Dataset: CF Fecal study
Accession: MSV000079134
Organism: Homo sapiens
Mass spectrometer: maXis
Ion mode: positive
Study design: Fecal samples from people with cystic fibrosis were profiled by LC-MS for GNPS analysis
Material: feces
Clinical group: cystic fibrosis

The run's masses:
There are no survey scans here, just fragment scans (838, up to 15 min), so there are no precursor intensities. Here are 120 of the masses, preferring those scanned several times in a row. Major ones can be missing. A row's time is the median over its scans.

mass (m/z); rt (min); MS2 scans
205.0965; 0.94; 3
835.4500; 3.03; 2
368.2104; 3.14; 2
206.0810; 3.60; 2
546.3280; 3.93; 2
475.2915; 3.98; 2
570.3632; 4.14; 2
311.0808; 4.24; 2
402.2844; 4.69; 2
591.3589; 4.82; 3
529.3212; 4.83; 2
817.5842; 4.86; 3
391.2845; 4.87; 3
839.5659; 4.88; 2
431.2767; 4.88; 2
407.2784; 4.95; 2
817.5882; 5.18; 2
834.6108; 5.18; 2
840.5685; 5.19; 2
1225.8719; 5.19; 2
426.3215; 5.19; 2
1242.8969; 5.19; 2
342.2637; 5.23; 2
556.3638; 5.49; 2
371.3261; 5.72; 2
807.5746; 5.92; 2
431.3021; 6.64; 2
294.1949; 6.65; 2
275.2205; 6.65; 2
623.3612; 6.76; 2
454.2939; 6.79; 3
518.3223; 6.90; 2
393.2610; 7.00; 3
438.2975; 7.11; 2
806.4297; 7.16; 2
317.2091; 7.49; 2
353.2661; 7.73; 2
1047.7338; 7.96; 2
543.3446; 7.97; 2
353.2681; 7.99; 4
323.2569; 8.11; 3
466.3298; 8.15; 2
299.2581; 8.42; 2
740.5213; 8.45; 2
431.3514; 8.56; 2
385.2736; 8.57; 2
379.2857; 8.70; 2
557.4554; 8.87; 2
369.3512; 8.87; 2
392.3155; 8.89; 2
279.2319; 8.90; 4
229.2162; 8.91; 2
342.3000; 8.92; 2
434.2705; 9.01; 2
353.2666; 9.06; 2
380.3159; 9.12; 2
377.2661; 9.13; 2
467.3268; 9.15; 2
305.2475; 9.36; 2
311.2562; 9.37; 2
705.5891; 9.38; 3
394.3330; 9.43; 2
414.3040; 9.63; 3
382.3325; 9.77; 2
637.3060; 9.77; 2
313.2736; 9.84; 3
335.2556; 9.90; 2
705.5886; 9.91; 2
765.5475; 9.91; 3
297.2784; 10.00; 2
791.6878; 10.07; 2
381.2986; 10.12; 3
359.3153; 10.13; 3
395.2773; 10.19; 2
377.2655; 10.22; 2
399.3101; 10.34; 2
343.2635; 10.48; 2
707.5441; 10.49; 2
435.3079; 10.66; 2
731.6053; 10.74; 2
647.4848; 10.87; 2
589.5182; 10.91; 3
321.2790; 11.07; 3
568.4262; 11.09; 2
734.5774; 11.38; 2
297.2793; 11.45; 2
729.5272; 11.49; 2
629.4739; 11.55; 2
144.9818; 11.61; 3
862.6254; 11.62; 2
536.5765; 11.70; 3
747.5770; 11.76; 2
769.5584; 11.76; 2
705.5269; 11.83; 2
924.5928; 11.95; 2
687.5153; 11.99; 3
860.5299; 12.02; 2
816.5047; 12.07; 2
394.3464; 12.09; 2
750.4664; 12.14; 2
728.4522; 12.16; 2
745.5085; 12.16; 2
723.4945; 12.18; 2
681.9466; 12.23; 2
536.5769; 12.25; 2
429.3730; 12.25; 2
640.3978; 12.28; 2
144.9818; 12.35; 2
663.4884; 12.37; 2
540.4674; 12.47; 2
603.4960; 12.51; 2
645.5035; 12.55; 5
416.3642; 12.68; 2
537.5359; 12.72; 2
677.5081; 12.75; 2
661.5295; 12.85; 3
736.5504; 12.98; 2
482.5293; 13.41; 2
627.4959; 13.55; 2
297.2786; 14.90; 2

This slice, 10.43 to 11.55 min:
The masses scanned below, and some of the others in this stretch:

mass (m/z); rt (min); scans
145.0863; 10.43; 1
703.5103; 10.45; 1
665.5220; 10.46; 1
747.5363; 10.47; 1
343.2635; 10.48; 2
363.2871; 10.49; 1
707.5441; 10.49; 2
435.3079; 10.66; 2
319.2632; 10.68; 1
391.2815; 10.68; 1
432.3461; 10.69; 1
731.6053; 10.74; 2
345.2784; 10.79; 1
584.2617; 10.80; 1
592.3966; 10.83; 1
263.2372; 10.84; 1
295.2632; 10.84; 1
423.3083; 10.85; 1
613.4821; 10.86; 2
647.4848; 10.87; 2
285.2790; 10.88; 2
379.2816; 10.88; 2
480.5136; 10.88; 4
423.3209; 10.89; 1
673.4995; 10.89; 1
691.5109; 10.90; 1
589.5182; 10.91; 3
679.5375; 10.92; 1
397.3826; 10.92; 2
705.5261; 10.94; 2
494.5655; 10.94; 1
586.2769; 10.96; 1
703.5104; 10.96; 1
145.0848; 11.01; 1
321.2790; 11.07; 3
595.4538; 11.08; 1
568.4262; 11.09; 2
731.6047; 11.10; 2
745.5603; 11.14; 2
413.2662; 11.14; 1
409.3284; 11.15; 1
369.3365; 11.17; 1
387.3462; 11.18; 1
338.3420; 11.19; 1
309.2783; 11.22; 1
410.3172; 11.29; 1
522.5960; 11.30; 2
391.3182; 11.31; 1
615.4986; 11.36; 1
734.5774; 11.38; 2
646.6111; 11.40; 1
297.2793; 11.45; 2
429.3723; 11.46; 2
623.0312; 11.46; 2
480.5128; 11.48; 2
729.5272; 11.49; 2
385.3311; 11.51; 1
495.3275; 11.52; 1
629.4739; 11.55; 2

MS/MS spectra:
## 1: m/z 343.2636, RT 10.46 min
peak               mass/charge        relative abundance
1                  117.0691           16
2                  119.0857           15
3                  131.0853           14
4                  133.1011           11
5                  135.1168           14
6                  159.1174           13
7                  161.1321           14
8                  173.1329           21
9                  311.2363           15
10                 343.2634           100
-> The ion is C23H35O2+.
Annotated peaks: 343.2634 C23H35O2+ (precursor); 311.2363 C22H31O+; 173.1329 C13H17+; 161.1321 C12H17+; 159.1174 C12H15+; 135.1168 C10H15+; 133.1011 C10H13+; 131.0853 C10H11+; 119.0857 C9H11+; 117.0691 C9H9+

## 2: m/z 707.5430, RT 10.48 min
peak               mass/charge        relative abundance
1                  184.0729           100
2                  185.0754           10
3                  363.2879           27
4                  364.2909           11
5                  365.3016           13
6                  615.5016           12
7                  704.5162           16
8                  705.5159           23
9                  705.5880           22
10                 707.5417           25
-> Probably PC 30:0, C38H76NO8P, as [M+H]+. What was isolated is the M+1 isotope of that ion.

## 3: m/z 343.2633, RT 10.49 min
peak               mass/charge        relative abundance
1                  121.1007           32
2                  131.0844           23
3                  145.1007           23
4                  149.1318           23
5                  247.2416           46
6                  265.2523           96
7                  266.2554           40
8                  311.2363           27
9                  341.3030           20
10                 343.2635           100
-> The ion is C23H35O2+.
Annotated peaks: 343.2635 C23H35O2+ (precursor); 311.2363 C22H31O+; 247.2416 C18H31+; 149.1318 C11H17+; 145.1007 C11H13+; 131.0844 C10H11+; 121.1007 C9H13+

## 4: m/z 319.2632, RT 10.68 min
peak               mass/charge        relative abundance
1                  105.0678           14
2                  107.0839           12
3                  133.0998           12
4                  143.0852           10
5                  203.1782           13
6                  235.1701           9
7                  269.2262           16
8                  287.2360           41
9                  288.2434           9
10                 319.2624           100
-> A weak lead: FA 20:4 methyl ester, C21H34O2, [M+H]+.
Annotated peaks: 319.2624 C21H35O2+ (precursor); 288.2434 C20H32O+•; 287.2360 C20H31O+; 269.2262 C20H29+; 235.1701 C15H23O2+; 203.1782 C15H23+; 143.0852 C11H11+; 133.0998 C10H13+

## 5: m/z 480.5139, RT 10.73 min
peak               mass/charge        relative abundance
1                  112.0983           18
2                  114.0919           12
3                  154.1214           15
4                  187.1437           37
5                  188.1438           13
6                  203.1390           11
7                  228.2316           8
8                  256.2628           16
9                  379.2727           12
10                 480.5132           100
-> The ion is C32H66NO+. A better scan would help confirm this.

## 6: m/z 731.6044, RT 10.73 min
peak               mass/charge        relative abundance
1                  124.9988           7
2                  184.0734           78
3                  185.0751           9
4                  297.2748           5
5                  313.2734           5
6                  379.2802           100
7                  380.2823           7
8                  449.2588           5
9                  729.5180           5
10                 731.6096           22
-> sphingomyelin; SM 36:1;O2; C41H83N2O6P; [M+H]+.
Annotated peaks: 731.6096 C41H84N2O6P+ (precursor); 313.2734 C19H37O3+; 184.0734 C5H15NO4P+

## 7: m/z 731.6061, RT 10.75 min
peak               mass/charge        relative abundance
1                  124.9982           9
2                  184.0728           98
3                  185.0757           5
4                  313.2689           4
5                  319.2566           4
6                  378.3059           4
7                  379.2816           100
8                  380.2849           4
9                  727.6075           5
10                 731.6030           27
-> [M+H]+ of SM 36:1;O2, C41H83N2O6P (rule-based lipid annotation).
Annotated peaks: 731.6030 C41H84N2O6P+ (precursor); 184.0728 C5H15NO4P+; 124.9982 C4HN2O3+

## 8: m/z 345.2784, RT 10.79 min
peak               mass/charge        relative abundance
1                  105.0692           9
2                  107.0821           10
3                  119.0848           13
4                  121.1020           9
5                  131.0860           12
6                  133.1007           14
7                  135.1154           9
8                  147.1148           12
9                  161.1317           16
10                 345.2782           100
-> Tentative composition C23H37O2+. A better scan would help confirm this.
Annotated peaks: 345.2782 C23H37O2+ (precursor); 161.1317 C12H17+; 133.1007 C10H13+; 131.0860 C10H11+; 119.0848 C9H11+; 105.0692 C8H9+

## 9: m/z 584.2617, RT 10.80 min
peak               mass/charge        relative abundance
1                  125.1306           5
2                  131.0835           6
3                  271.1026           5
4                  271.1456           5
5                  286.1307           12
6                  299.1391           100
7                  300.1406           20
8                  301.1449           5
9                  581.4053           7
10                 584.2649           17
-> Formula candidates: C33H39NNaO7+, score 0.11.

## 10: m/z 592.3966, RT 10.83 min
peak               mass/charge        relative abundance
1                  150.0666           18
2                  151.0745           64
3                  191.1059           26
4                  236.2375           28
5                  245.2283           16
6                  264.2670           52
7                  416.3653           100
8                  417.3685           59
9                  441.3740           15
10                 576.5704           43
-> Precursor loses C6H8O6 to 416.3653.

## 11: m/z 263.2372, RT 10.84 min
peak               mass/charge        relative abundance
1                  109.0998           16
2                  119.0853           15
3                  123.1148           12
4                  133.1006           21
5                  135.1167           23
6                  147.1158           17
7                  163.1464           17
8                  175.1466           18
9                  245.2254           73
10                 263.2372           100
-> The ion is C18H31O+. A better scan would help confirm this.
Annotated peaks: 263.2372 C18H31O+ (precursor); 245.2254 C18H29+; 147.1158 C11H15+; 135.1167 C10H15+; 133.1006 C10H13+; 119.0853 C9H11+

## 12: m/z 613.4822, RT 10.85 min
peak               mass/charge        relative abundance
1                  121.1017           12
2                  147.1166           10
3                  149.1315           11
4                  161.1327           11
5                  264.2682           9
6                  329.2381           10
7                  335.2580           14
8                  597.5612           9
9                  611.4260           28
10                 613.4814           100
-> Tentative composition C39H65O5+.

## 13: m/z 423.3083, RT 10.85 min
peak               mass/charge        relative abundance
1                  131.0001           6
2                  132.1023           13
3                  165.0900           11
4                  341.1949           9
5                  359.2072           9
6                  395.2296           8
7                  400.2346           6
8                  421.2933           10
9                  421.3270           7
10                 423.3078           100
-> Tentative composition C23H44NaO5+. This ion alone may not settle the call.

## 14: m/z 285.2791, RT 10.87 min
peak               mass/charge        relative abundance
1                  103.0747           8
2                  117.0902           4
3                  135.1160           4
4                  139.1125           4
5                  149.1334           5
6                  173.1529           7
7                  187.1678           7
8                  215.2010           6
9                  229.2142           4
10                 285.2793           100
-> C18H37O2+; most likely C18H36O2 as [M+H]+. No structure assigned.
Annotated peaks: 285.2793 C18H37O2+ (precursor); 229.2142 C14H29O2+; 215.2010 C13H27O2+; 187.1678 C11H23O2+; 173.1529 C10H21O2+; 139.1125 C9H15O+; 135.1160 C10H15+; 117.0902 C6H13O2+; 103.0747 C5H11O2+

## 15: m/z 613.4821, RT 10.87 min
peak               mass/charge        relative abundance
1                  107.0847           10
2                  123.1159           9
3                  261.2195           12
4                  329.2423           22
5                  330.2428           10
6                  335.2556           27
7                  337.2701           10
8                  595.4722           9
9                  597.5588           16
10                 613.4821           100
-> C39H65O5+; most likely C39H64O5 as [M+H]+. No structure assigned.

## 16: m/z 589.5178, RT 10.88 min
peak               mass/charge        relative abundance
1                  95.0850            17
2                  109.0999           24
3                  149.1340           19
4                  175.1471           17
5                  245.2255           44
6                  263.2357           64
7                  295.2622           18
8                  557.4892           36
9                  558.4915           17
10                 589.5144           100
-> Tentative composition C38H69O4+.
Annotated peaks: 589.5144 C38H69O4+ (precursor); 557.4892 C37H65O3+; 295.2622 C19H35O2+; 263.2357 C18H31O+; 245.2255 C18H29+; 175.1471 C13H19+; 109.0999 C8H13+; 95.0850 C7H11+

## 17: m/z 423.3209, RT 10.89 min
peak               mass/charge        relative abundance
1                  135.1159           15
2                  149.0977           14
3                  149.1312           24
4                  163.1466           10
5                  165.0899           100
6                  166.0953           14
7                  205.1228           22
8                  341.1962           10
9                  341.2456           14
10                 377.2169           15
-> Formula candidates: C24H43N2O4+, score 0.41. Fragments with one fitting formula: 135.1159 C10H15+.

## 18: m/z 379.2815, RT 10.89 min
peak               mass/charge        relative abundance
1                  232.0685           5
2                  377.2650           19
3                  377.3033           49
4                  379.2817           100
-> Tentative composition C21H40NaO4+.

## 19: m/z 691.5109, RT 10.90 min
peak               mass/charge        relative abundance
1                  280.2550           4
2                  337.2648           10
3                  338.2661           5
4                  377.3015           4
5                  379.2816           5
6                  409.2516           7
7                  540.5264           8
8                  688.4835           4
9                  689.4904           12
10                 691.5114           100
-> Tentative composition C39H72NaO8+. A better scan would help confirm this.

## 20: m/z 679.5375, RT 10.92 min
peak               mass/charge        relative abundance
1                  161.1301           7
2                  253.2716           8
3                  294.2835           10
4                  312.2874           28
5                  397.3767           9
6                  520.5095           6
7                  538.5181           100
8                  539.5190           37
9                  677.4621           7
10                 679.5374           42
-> C36H76N2O7P+; most likely C36H75N2O7P as [M+H]+. No structure assigned.
Annotated peaks: 679.5374 C36H76N2O7P+ (precursor); 538.5181 C34H68NO3+; 520.5095 C34H66NO2+; 397.3767 C24H49N2O2+; 312.2874 C19H38NO2+

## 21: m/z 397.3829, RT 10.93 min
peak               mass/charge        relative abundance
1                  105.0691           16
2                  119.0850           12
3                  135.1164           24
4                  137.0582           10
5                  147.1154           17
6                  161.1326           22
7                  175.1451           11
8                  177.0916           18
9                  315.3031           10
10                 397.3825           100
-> Tentative composition C29H49+.

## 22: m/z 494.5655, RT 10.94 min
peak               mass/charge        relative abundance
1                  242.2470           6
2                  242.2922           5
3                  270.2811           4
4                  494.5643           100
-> Tentative composition C34H72N+.

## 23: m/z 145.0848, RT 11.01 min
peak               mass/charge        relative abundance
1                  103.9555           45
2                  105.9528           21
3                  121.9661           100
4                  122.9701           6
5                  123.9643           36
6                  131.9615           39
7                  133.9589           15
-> Tentative composition C7H13O3+. Much of the strong signal is not assigned to this ion.

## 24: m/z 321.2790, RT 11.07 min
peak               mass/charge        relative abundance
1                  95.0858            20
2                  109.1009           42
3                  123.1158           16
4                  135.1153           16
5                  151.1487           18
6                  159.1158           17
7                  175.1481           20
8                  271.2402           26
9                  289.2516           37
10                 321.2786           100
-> C21H37O2+; most likely C21H36O2 as [M+H]+. No structure assigned.
Annotated peaks: 321.2786 C21H37O2+ (precursor); 289.2516 C20H33O+; 271.2402 C20H31+; 175.1481 C13H19+; 159.1158 C12H15+; 151.1487 C11H19+; 123.1158 C9H15+; 109.1009 C8H13+; 95.0858 C7H11+

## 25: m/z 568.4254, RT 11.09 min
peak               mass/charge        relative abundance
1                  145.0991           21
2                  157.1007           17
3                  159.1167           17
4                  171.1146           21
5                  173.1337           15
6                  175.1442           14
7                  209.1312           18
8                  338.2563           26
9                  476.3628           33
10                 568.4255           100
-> Fragments with one fitting formula: 159.1167 C12H15+, 157.1007 C12H13+.

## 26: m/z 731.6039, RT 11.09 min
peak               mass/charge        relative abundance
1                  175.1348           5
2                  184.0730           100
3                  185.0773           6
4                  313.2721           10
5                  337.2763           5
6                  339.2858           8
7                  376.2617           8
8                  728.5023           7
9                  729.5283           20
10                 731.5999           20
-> Level 3: SM 36:1;O2 | C41H83N2O6P | [M+H]+. Sum composition; the individual chains are not resolved.
Annotated peaks: 731.5999 C41H84N2O6P+ (precursor); 313.2721 C19H37O3+; 184.0730 C5H15NO4P+

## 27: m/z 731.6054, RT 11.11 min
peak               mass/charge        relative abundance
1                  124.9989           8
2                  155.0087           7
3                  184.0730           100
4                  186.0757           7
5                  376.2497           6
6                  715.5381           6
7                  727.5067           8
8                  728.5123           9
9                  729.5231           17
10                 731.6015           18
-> Level 3: SM 36:1;O2 | C41H83N2O6P | [M+H]+.
Annotated peaks: 731.6015 C41H84N2O6P+ (precursor); 184.0730 C5H15NO4P+

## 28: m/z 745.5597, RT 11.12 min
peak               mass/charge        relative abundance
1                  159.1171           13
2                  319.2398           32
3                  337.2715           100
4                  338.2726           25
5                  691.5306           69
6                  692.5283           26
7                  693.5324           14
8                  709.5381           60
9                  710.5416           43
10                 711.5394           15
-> Precursor loses 2 H2O to 709.5381. Fragments with one fitting formula: 159.1171 C12H15+.

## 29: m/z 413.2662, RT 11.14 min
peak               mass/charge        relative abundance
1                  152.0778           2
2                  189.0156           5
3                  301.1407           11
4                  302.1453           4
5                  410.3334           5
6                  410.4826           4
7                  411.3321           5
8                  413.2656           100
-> [M+Na]+ of C24H38O4; a weak lead is Dioctyl Phthalate, CCCCCCCCOC(=O)c1ccccc1C(=O)OCCCCCCCC or something close to it.

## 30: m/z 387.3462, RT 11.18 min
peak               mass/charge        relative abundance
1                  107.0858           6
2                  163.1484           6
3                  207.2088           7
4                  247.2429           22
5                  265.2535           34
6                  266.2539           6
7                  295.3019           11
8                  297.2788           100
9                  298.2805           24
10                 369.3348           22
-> Tentative composition C23H47O4+.
Annotated peaks: 369.3348 C23H45O3+; 297.2788 C19H37O2+; 163.1484 C12H19+; 107.0858 C8H11+

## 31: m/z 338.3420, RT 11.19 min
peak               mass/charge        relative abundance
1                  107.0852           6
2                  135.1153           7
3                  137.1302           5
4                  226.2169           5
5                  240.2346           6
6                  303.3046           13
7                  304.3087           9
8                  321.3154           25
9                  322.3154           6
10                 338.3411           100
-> A weak lead: FA 22:1 amide, C22H43NO, [M+H]+.
Annotated peaks: 338.3411 C22H44NO+ (precursor); 321.3154 C22H41O+; 303.3046 C22H39+; 226.2169 C14H28NO+; 107.0852 C8H11+

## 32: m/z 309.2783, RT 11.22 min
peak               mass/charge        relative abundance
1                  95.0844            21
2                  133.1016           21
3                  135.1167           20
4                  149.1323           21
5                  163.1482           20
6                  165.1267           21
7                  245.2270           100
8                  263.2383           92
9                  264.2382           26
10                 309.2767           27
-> C20H37O2+; most likely C20H36O2 as [M+H]+. No structure assigned.
Annotated peaks: 309.2767 C20H37O2+ (precursor); 245.2270 C18H29+; 165.1267 C11H17O+; 163.1482 C12H19+; 149.1323 C11H17+; 135.1167 C10H15+; 133.1016 C10H13+; 95.0844 C7H11+

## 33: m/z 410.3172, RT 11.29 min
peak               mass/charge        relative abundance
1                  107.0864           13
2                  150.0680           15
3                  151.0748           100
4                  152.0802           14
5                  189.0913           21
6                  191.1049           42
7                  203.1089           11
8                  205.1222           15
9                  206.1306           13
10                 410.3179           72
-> Fragments with one fitting formula: 107.0864 C8H11+.

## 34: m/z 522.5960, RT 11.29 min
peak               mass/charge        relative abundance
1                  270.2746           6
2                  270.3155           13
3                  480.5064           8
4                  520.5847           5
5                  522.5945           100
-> The ion is C36H76N+.

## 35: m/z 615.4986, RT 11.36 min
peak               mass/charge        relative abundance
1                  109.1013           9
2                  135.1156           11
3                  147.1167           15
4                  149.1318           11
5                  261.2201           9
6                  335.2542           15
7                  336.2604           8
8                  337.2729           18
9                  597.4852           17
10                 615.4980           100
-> C39H67O5+; most likely C39H66O5 as [M+H]+. No structure assigned.

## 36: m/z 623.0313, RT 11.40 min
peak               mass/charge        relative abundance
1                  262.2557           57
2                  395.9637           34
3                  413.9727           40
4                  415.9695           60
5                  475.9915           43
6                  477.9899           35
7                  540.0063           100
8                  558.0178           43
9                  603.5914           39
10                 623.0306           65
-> No annotation.

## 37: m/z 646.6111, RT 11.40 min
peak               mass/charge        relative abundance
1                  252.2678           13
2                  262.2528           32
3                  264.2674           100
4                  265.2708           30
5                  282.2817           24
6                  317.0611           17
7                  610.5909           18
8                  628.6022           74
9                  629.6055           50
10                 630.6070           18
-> A weak lead: Cer 42:3;O2, C42H79NO3, [M+H]+.
Annotated peaks: 629.6055 C42H79NO2+•; 628.6022 C42H78NO2+; 610.5909 C42H76NO+; 264.2674 C18H34N+; 262.2528 C18H32N+; 252.2678 C17H34N+

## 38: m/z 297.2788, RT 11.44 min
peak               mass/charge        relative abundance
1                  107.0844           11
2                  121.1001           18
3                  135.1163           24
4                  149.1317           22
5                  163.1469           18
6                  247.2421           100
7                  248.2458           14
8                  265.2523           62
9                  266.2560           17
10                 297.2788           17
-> C19H37O2+; most likely C19H36O2 as [M+H]+. No structure assigned.
Annotated peaks: 297.2788 C19H37O2+ (precursor); 265.2523 C18H33O+; 247.2421 C18H31+; 163.1469 C12H19+; 149.1317 C11H17+; 135.1163 C10H15+; 121.1001 C9H13+; 107.0844 C8H11+

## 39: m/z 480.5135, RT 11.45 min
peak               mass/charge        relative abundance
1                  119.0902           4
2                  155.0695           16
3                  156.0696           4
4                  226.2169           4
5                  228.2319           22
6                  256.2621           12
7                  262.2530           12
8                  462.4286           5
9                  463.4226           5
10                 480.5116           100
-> The ion is C32H66NO+.

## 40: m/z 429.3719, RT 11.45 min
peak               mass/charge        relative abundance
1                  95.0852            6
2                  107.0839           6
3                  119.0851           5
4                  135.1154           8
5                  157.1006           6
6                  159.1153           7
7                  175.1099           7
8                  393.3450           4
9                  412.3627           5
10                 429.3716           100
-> The ion is C29H49O2+.

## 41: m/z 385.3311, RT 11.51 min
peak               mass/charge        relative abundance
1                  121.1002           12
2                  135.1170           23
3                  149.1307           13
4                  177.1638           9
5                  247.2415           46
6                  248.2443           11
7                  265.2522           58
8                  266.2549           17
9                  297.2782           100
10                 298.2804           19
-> C23H45O4+; most likely C23H44O4 as [M+H]+. No structure assigned.
Ranked candidates for C23H44O4 [M+H]+: 15% CCCCCCCCCC(CCCCCCCC(=O)OC)OC(=O)CCC (in silico); 3% CCCCCCCCC(CCCCCCCCC(=O)OC)OC(=O)CCC (in silico); 82% other
Annotated peaks: 297.2782 C19H37O2+; 265.2522 C18H33O+; 177.1638 C13H21+; 135.1170 C10H15+; 121.1002 C9H13+

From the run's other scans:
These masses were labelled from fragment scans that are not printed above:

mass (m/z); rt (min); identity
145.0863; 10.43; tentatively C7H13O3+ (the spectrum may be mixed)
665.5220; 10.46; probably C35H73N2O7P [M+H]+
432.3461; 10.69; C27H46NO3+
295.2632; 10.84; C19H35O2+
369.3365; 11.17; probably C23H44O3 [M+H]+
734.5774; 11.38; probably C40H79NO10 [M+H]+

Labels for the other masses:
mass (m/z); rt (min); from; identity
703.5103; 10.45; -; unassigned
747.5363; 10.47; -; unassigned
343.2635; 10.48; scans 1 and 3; C23H35O2+
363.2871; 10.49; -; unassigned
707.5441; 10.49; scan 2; perhaps an isotope peak of C38H77NO8P+
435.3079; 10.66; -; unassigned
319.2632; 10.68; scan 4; tentatively FA 20:4 methyl ester, C21H34O2 [M+H]+
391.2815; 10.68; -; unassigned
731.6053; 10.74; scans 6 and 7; SM 36:1;O2, C41H83N2O6P [M+H]+
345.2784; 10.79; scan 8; tentatively C23H37O2+
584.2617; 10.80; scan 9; unassigned
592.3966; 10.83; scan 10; unassigned
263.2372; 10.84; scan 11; probably C18H31O+
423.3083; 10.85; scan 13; tentatively C23H44NaO5+
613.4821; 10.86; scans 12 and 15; probably C39H64O5 [M+H]+
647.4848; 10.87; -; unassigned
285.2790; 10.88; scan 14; probably C18H36O2 [M+H]+
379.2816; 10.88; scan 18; tentatively C21H40NaO4+
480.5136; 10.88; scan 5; probably C32H66NO+
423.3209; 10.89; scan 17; unassigned
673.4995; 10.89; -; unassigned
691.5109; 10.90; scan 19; tentatively C39H72NaO8+
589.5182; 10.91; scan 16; tentatively C38H69O4+
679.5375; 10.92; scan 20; probably C36H75N2O7P [M+H]+
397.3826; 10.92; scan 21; tentatively C29H49+
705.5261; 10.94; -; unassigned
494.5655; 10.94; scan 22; tentatively C34H72N+
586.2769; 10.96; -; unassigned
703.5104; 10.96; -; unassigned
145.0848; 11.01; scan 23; tentatively C7H13O3+ (the spectrum may be mixed)
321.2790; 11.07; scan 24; probably C21H36O2 [M+H]+
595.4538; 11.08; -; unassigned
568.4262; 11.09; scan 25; unassigned
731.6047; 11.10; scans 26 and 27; SM 36:1;O2, C41H83N2O6P [M+H]+
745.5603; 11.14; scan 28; unassigned
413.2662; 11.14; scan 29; tentatively Dioctyl Phthalate or an isomer, C24H38O4 [M+Na]+, usually a lab contaminant
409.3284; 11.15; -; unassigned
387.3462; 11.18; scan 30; tentatively C23H47O4+
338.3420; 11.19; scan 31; tentatively FA 22:1 amide, C22H43NO [M+H]+, usually a lab contaminant
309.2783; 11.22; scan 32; probably C20H36O2 [M+H]+
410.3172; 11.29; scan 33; unassigned
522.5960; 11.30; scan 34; probably C36H76N+
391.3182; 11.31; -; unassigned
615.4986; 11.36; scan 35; probably C39H66O5 [M+H]+
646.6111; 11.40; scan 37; tentatively Cer 42:3;O2, C42H79NO3 [M+H]+
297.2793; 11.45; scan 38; probably C19H36O2 [M+H]+
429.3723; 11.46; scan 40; probably C29H49O2+
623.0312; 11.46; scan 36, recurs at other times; unassigned (perhaps background, or a peak's tail)
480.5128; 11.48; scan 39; probably C32H66NO+
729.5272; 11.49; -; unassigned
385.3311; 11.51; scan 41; probably C23H44O4 [M+H]+
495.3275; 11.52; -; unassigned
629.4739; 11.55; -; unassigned